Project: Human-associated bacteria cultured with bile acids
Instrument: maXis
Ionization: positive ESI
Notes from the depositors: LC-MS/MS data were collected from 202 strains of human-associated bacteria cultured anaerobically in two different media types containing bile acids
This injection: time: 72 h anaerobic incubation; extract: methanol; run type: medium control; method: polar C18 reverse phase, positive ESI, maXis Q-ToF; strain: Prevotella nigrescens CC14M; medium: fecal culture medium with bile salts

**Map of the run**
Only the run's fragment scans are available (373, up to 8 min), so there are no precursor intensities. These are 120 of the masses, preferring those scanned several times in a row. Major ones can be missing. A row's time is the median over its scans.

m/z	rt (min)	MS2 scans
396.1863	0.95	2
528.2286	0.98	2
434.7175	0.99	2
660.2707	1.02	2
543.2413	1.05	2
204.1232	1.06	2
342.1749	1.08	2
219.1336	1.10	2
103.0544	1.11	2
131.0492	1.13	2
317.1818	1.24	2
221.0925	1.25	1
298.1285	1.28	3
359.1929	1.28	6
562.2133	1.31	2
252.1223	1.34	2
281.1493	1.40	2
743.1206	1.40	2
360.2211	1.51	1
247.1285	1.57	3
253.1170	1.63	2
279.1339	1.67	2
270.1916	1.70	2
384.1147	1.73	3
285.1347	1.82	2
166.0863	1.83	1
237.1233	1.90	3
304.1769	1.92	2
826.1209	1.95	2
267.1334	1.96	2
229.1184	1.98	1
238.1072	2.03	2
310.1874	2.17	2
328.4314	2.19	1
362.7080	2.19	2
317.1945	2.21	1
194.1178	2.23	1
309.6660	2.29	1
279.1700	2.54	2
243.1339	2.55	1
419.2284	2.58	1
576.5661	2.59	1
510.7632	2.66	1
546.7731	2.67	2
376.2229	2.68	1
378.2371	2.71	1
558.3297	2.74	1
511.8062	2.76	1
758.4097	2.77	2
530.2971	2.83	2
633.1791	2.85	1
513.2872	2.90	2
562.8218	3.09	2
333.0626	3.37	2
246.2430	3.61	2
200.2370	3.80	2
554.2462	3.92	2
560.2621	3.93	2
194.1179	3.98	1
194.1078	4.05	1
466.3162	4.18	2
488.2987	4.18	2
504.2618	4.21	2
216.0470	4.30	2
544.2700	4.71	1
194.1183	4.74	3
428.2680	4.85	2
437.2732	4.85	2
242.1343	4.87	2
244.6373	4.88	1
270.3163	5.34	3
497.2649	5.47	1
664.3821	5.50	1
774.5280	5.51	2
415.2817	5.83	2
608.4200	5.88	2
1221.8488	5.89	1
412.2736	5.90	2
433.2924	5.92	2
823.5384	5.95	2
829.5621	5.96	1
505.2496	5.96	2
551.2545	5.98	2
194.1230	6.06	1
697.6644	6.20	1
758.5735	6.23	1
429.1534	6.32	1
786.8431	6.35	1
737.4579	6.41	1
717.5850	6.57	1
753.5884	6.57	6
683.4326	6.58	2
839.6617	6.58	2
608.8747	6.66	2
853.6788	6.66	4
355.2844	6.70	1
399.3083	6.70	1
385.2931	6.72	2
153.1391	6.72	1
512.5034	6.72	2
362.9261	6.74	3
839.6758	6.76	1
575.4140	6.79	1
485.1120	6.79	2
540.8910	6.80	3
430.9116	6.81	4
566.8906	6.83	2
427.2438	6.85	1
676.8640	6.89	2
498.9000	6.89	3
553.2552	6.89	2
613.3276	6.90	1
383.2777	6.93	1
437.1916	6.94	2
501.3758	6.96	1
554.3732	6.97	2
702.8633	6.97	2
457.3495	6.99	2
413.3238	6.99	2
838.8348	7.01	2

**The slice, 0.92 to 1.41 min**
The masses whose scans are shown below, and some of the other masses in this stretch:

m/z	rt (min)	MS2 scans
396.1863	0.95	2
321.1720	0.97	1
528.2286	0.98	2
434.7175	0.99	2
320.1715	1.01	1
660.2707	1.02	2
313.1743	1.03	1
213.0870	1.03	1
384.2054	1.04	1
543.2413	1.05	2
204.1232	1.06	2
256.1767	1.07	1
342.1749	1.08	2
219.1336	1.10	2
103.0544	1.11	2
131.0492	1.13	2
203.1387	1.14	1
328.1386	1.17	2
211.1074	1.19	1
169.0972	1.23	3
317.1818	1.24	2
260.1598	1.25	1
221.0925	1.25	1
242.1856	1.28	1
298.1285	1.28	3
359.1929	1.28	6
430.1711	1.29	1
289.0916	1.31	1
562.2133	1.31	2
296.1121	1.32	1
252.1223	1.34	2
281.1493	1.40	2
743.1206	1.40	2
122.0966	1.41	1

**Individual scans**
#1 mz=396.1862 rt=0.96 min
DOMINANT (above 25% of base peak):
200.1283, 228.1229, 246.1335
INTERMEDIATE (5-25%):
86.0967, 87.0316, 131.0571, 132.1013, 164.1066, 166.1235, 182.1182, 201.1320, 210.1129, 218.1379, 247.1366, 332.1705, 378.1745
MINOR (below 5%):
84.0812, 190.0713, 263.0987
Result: Best ion formula, uncertain: C16H30NO10+. (p = 0.81).
Annotated peaks: 84.0812 C5H10N+; 86.0967 C5H12N+; 132.1013 C6H14NO2+; 164.1066 C10H14NO+; 166.1235 C10H16NO+; 182.1182 C10H16NO2+; 190.0713 C7H12NO5+; 200.1283 C10H18NO3+ loss of C6H12O7; 210.1129 C11H16NO3+; 218.1379 C10H20NO4+ loss of C6H10O6; 228.1229 C11H18NO4+ loss of C5H12O6; 246.1335 C11H20NO5+ loss of C5H10O5; 332.1705 C15H26NO7+ loss of CH2O2 + H2O; 378.1745 C16H28NO9+ loss of H2O

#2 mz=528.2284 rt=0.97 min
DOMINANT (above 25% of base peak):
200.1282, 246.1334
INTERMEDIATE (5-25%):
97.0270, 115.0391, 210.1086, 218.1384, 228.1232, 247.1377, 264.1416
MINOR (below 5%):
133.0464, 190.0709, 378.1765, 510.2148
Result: The ion is C21H38NO14+. (p = 0.97).
Annotated peaks: 115.0391 C5H7O3+; 190.0709 C7H12NO5+; 200.1282 C10H18NO3+; 218.1384 C10H20NO4+; 228.1232 C11H18NO4+; 246.1334 C11H20NO5+; 378.1765 C16H28NO9+ loss of C5H10O5

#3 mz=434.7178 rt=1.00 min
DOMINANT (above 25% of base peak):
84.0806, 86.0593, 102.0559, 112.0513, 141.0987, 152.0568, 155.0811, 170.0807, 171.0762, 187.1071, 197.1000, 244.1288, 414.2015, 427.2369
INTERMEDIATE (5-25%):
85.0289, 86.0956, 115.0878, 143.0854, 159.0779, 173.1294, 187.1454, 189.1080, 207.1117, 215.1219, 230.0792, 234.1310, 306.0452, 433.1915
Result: Small ions: 171.0762 C7H11N2O3+, 143.0854 C11H11+, 102.0559 C4H8NO2+, 86.0956 C5H12N+, 86.0593 C4H8NO+, 85.0289 C4H5O2+, 84.0806 C5H10N+. Possible markers: 86.0956 (leucine or isoleucine immonium), 84.0806 (lysine or pipecolate immonium).

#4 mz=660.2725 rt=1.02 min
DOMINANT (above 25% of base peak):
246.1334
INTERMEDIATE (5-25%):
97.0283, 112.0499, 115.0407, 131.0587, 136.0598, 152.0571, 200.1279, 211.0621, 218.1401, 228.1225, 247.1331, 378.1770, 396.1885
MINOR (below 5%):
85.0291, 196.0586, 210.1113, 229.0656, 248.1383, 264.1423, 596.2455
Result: Small ions: 112.0499 C4H6N3O+. Ranked ion formulas (unconfirmed): C27H42N5O14+, score 0.08.

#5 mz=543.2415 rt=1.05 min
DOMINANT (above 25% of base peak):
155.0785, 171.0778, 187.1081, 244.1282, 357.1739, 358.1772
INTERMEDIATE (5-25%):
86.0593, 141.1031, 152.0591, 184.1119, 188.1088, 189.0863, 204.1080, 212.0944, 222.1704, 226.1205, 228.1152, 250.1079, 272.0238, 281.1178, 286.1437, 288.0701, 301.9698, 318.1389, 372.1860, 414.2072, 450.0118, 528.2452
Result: C22H35N6O10+; most likely C22H34N6O10 as [M+H]+. No structure assigned. A better scan would help confirm this. (p = 0.85).
Annotated peaks: 86.0593 C4H8NO+; 141.1031 C7H13N2O+; 184.1119 C13H14N+; 187.1081 C8H15N2O3+; 189.0863 C7H13N2O4+; 204.1080 C6H14N5O3+; 228.1152 C15H16O2+•; 244.1282 C10H18N3O4+; 281.1178 C18H17O3+; 286.1437 C17H20NO3+

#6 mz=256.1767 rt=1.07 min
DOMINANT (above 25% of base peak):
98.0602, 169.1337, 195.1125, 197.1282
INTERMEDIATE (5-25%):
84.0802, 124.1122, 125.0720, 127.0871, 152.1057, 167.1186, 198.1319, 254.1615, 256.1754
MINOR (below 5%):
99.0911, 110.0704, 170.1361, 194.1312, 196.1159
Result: C11H22N5O2+; most likely C11H21N5O2 as [M+H]+. No structure assigned. (p = 0.97). Class: Carboxylic acids and derivatives.
Annotated peaks: 84.0802 C5H10N+ loss of C6H12N4O2; 98.0602 C5H8NO+ loss of C6H14N4O; 99.0911 C5H11N2+ loss of C6H11N3O2; 110.0704 C5H8N3+ loss of C6H14N2O2; 124.1122 C8H14N+ loss of C3H8N4O2; 127.0871 C6H11N2O+ loss of C5H11N3O; 152.1057 C7H12N4+•; 167.1186 C9H15N2O+ loss of C2H7N3O; 169.1337 C9H17N2O+ loss of C2H5N3O; 195.1125 C10H15N2O2+ loss of CH7N3; 197.1282 C10H17N2O2+ loss of CH5N3; 256.1754 C11H22N5O2+ precursor
Structure candidates for C11H21N5O2 [M+H]+, most likely first: CC(C)C1NC(=O)C(CCCNC(=N)N)NC1=O (in silico): 17%; none of these: 83%

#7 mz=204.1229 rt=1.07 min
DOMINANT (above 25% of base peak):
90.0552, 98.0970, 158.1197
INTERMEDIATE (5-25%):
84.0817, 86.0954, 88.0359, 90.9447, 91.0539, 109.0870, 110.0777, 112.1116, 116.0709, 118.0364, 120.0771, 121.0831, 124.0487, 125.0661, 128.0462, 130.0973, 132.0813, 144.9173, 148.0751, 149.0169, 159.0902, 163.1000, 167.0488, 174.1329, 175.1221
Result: The ion is C9H18NO4+. (p = 1.00). Class: Carboxylic acids and derivatives.
Annotated peaks: 84.0817 C5H10N+ loss of C4H8O4; 90.0552 C3H8NO2+ loss of C6H10O2; 91.0539 C7H7+; 98.0970 C6H12N+ loss of C3H6O4; 112.1116 C7H14N+ loss of C2H4O4; 116.0709 C5H10NO2+ loss of C4H8O2; 132.0813 C9H10N+

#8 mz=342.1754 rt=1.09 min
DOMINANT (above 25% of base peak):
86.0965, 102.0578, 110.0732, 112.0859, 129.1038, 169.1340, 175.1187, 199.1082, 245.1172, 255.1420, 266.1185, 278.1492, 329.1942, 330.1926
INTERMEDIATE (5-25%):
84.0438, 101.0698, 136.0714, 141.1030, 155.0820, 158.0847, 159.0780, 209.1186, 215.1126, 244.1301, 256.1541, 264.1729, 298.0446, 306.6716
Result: Small ions: 141.1030 C7H13N2O+, 86.0965 C5H12N+, 84.0438 C4H6NO+. Possible markers: 86.0965 (leucine or isoleucine immonium), 84.0438 (glutamate or glutamine fragment).

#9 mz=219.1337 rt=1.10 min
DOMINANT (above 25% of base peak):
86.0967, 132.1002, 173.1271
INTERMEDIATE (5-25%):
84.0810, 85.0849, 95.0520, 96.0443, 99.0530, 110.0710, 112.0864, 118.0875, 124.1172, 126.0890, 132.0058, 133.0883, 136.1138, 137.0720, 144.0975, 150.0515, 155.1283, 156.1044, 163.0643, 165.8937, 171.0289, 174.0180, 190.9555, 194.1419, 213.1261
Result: C9H19N2O4+; most likely C9H18N2O4 as [M+H]+. No structure assigned.

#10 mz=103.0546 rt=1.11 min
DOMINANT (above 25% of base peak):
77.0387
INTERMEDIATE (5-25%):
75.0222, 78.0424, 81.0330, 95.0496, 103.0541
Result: The ion is C8H7+. (p = 0.99).
Annotated peaks: 77.0387 C6H5+ loss of C2H2; 103.0541 C8H7+ precursor

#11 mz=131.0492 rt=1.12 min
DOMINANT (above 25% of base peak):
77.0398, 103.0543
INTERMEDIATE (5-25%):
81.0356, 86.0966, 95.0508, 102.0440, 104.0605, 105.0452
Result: The ion is C9H7O+. A better scan would help confirm this. (p = 0.98).
Annotated peaks: 103.0543 C8H7+ loss of CO

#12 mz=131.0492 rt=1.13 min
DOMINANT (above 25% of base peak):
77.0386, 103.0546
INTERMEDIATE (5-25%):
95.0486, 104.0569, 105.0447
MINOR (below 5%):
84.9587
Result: The ion is C9H7O+. (p = 1.00).
Annotated peaks: 77.0386 C6H5+ loss of C3H2O; 103.0546 C8H7+ loss of CO

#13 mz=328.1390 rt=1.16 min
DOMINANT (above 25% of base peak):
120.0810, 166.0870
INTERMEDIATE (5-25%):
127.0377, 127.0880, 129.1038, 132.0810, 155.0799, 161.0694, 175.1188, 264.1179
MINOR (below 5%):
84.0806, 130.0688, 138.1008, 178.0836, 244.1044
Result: C15H22NO7+; most likely C15H21NO7 as [M+H]+. No structure assigned. (p = 0.78).
Annotated peaks: 84.0806 C5H10N+; 120.0810 C8H10N+; 132.0810 C9H10N+ loss of C6H12O7; 166.0870 C9H12NO2+ loss of C6H10O5

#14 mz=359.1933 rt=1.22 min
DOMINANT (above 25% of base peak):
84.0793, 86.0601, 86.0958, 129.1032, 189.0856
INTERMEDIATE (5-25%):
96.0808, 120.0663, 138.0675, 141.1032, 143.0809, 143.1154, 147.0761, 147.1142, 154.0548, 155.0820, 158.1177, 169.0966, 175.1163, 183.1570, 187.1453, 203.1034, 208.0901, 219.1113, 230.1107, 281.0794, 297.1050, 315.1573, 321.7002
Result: Best ion formula, uncertain: C15H27N4O6+. A better scan would help confirm this. (p = 0.77).
Annotated peaks: 86.0601 C4H8NO+; 86.0958 C5H12N+; 96.0808 C6H10N+; 120.0663 C4H10NO3+; 129.1032 C6H13N2O+; 138.0675 C8H10O2+•; 143.0809 C6H11N2O2+; 147.0761 C5H11N2O3+; 155.0820 C7H11N2O2+; 158.1177 C8H16NO2+; 169.0966 C8H13N2O2+ loss of C7H14N2O4; 203.1034 C8H15N2O4+ loss of C7H12N2O2
Structure candidates for C15H26N4O6 [M+H]+, most likely first: CCC(C)C(NC(=O)CNC(=O)CNC(=O)C(C)NC(C)=O)C(=O)O (in silico): 8%; COC(=O)C(C)NC(=O)C(C)NC(=O)C(C)NC(=O)C(C)NC(C)=O: 3%; none of these: 89%

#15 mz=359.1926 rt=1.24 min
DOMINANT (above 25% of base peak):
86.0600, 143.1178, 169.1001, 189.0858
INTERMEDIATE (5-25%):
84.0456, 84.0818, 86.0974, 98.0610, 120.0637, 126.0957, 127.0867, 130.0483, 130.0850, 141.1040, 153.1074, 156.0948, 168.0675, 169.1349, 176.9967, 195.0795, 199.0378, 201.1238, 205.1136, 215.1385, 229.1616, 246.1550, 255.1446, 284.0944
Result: Best ion formula, uncertain: C15H27N4O6+. A better scan would help confirm this. (p = 0.78).
Annotated peaks: 86.0600 C4H8NO+; 86.0974 C5H12N+; 127.0867 C6H11N2O+; 143.1178 C7H15N2O+; 189.0858 C7H13N2O4+ loss of C8H14N2O2; 201.1238 C9H17N2O3+ loss of C6H10N2O3; 215.1385 C10H19N2O3+ loss of C5H8N2O3; 255.1446 C11H19N4O3+ loss of C4H8O3
Structure candidates for C15H26N4O6 [M+H]+, most likely first: CCC(C)C(NC(=O)CNC(=O)CNC(=O)C(C)NC(C)=O)C(=O)O (in silico): 8%; COC(=O)C(C)NC(=O)C(C)NC(=O)C(C)NC(=O)C(C)NC(C)=O: 3%; none of these: 89%

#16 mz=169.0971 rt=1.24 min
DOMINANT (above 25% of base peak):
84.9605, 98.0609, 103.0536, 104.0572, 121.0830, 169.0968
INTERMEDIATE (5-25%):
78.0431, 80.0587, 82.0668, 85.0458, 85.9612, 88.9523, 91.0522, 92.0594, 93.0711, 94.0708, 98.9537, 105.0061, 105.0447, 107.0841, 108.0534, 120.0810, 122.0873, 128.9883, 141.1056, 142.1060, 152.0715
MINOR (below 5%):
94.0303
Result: Best ion formula, uncertain: C8H13N2O2+.

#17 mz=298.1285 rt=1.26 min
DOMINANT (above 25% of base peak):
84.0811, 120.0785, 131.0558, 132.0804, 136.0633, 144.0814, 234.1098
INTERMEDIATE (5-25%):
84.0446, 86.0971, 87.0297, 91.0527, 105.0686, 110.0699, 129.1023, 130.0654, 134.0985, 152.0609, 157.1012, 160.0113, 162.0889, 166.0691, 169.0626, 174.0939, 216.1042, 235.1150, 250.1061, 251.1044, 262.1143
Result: The ion is C14H20NO6+. A better scan would help confirm this.

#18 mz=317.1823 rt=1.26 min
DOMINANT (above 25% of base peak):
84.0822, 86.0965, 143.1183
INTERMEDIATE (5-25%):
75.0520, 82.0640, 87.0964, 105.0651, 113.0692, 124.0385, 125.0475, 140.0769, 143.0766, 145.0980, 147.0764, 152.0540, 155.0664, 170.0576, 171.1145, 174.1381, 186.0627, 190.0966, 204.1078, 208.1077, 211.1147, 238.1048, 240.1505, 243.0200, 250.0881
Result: C13H25N4O5+; most likely C13H24N4O5 as [M+H]+. No structure assigned. A better scan would help confirm this. (p = 0.71).
Annotated peaks: 86.0965 C5H12N+; 105.0651 C3H9N2O2+; 124.0385 C6H6NO2+ loss of C7H19N3O3; 143.1183 C7H15N2O+ loss of C6H10N2O4; 145.0980 C6H13N2O2+ loss of C7H12N2O3; 147.0764 C5H11N2O3+ loss of C8H14N2O2; 155.0664 C3H11N2O5+ loss of C10H14N2; 186.0627 C7H10N2O4+•; 190.0966 C10H12N3O+; 208.1077 C10H14N3O2+
Structure candidates for C13H24N4O5 [M+H]+, most likely first: Gly-Leu-Gln, CC(C)CC(NC(=O)CN)C(=O)NC(CCC(N)=O)C(=O)O: 6%; Gly-Ile-Gln, CCC(C)C(NC(=O)CN)C(=O)NC(CCC(N)=O)C(=O)O: 3%; CCC(C)C(NC(=O)CNC(=O)CN)C(=O)NC(C)C(=O)O: 3%; none of these: 88%

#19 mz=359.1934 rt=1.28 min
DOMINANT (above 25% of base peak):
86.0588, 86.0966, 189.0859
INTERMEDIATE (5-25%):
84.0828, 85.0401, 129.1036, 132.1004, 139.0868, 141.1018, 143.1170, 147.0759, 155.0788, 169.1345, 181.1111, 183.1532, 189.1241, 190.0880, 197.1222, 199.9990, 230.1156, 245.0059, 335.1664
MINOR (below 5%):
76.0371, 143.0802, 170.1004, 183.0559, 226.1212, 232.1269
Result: Best ion formula, uncertain: C15H27N4O6+. A better scan would help confirm this. (p = 0.78).
Annotated peaks: 85.0401 C3H5N2O+; 86.0966 C5H12N+; 139.0868 C7H11N2O+; 141.1018 C7H13N2O+; 143.1170 C7H15N2O+; 147.0759 C5H11N2O3+; 169.1345 C9H17N2O+ loss of C6H10N2O5; 183.0559 C11H7N2O+; 189.0859 C7H13N2O4+ loss of C8H14N2O2; 189.1241 C8H17N2O3+ loss of C7H10N2O3
Structure candidates for C15H26N4O6 [M+H]+, most likely first: CCC(C)C(NC(=O)CNC(=O)CNC(=O)C(C)NC(C)=O)C(=O)O (in silico): 8%; COC(=O)C(C)NC(=O)C(C)NC(=O)C(C)NC(=O)C(C)NC(C)=O: 3%; none of these: 89%

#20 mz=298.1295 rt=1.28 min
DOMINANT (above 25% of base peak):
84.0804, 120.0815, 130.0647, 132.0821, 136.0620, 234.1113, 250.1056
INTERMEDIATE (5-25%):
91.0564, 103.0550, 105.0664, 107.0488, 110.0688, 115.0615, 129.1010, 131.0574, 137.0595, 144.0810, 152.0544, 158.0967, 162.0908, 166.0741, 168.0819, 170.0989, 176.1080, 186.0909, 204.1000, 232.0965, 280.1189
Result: C14H20NO6+; most likely C14H19NO6 as [M+H]+. No structure assigned. (p = 0.89).
Annotated peaks: 84.0804 C5H10N+; 103.0550 C8H7+ loss of C6H13NO6; 107.0488 C7H7O+ loss of C7H13NO5; 120.0815 C8H10N+ loss of C6H10O6; 130.0647 C9H8N+ loss of C5H12O6; 137.0595 C8H9O2+ loss of C6H11NO4; 144.0810 C10H10N+ loss of C4H10O6; 152.0544 C4H10NO5+ loss of C10H10O; 158.0967 C11H12N+ loss of C3H8O6; 162.0908 C10H12NO+ loss of C4H8O5; 176.1080 C11H14NO+ loss of C3H6O5; 186.0909 C12H12NO+; 232.0965 C13H14NO3+; 234.1113 C13H16NO3+ loss of CH2O2 + H2O; 280.1189 C14H18NO5+ loss of H2O
Structure candidates for C14H19NO6 [M+H]+, most likely first: O=C(O)C(Cc1ccccc1)NCC(=O)C(O)C(O)CO: 22%; O=C(O)C(Cc1ccccc1)NCC1(O)OCC(O)C1O: 10%; O=CC(NC(Cc1ccccc1)C(=O)O)C(O)C(O)CO (in silico): 3%; none of these: 65%

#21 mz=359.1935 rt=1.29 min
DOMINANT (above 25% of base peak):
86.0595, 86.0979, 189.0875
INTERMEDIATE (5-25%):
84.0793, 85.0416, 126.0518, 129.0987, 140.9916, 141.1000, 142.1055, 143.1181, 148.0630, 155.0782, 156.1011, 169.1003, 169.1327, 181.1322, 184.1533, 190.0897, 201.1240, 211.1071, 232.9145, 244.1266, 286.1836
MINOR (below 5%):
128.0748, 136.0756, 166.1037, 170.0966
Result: Best ion formula, uncertain: C15H27N4O6+. A better scan would help confirm this. (p = 0.73).
Annotated peaks: 86.0595 C4H8NO+; 136.0756 C8H10NO+; 143.1181 C7H15N2O+; 156.1011 C8H14NO2+; 169.1003 C13H13+; 169.1327 C9H17N2O+ loss of C6H10N2O5; 170.0966 C12H12N+; 189.0875 C7H13N2O4+ loss of C8H14N2O2; 201.1240 C9H17N2O3+ loss of C6H10N2O3; 211.1071 C10H15N2O3+ loss of C5H12N2O3
Structure candidates for C15H26N4O6 [M+H]+, most likely first: CC(C)CC(NC(=O)CN)C(=O)N1CC(O)CC1C(=O)NCC(=O)O (in silico): 7%; CCC(C)C(NC(=O)CN)C(=O)N1CC(O)CC1C(=O)NCC(=O)O (in silico): 3%; none of these: 90%

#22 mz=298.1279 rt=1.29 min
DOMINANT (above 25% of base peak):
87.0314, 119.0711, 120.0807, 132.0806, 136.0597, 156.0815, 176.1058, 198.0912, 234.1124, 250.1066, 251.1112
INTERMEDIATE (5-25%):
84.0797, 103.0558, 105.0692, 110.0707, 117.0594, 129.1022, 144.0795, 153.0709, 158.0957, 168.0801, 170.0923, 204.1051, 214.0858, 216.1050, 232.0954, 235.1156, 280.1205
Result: The ion is C14H20NO6+. (p = 0.94).
Annotated peaks: 105.0692 C8H9+ loss of C6H11NO6; 119.0711 C5H11O3+ loss of C9H9NO3; 120.0807 C8H10N+ loss of C6H10O6; 132.0806 C9H10N+ loss of C5H10O6; 136.0597 C4H10NO4+ loss of C10H10O2; 156.0815 C11H10N+; 158.0957 C11H12N+ loss of C3H8O6; 168.0801 C12H10N+; 198.0912 C13H12NO+; 214.0858 C13H12NO2+; 232.0954 C13H14NO3+; 234.1124 C13H16NO3+ loss of CH2O2 + H2O; 250.1066 C13H16NO4+ loss of CH4O2

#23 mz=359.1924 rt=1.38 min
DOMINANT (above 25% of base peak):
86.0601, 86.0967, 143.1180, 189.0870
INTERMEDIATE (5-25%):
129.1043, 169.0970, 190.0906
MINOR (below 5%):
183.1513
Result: C15H27N4O6+; most likely C15H26N4O6 as [M+H]+. No structure assigned. (p = 0.96). Class: Carboxylic acids and derivatives.
Annotated peaks: 86.0601 C4H8NO+; 86.0967 C5H12N+; 143.1180 C7H15N2O+; 169.0970 C8H13N2O2+ loss of C7H14N2O4; 189.0870 C7H13N2O4+ loss of C8H14N2O2
Structure candidates for C15H26N4O6 [M+H]+, most likely first: CC(C)CC(NC(=O)CN)C(=O)N1CC(O)CC1C(=O)NCC(=O)O (in silico): 10%; CCC(C)C(NC(=O)CN)C(=O)N1CC(O)CC1C(=O)NCC(=O)O (in silico): 4%; none of these: 86%

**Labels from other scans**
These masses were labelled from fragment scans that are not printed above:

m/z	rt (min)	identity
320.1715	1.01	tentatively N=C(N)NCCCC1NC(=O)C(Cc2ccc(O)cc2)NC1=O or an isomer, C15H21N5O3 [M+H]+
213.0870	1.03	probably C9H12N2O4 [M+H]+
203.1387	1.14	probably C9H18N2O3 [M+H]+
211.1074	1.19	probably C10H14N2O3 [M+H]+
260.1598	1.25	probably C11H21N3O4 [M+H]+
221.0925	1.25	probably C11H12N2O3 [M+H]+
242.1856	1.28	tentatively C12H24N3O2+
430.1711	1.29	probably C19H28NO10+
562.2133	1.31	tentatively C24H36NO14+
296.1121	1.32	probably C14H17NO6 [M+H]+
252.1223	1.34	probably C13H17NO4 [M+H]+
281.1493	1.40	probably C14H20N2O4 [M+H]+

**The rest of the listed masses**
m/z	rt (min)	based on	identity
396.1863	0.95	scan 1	tentatively C16H30NO10+
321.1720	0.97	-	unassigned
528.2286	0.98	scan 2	C21H38NO14+
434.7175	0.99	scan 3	unassigned
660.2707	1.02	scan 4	unassigned
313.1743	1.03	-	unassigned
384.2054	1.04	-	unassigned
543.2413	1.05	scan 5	probably C22H34N6O10 [M+H]+
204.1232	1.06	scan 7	C9H18NO4+
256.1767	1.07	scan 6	probably C11H21N5O2 [M+H]+
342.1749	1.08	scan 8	unassigned
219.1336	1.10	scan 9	probably C9H18N2O4 [M+H]+
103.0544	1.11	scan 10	C8H7+
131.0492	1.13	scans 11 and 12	probably C9H7O+
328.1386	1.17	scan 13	probably C15H21NO7 [M+H]+
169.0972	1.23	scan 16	tentatively C8H13N2O2+
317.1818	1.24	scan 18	probably C13H24N4O5 [M+H]+
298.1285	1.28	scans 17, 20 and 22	probably C14H19NO6 [M+H]+
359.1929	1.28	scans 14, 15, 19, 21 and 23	probably C15H26N4O6 [M+H]+
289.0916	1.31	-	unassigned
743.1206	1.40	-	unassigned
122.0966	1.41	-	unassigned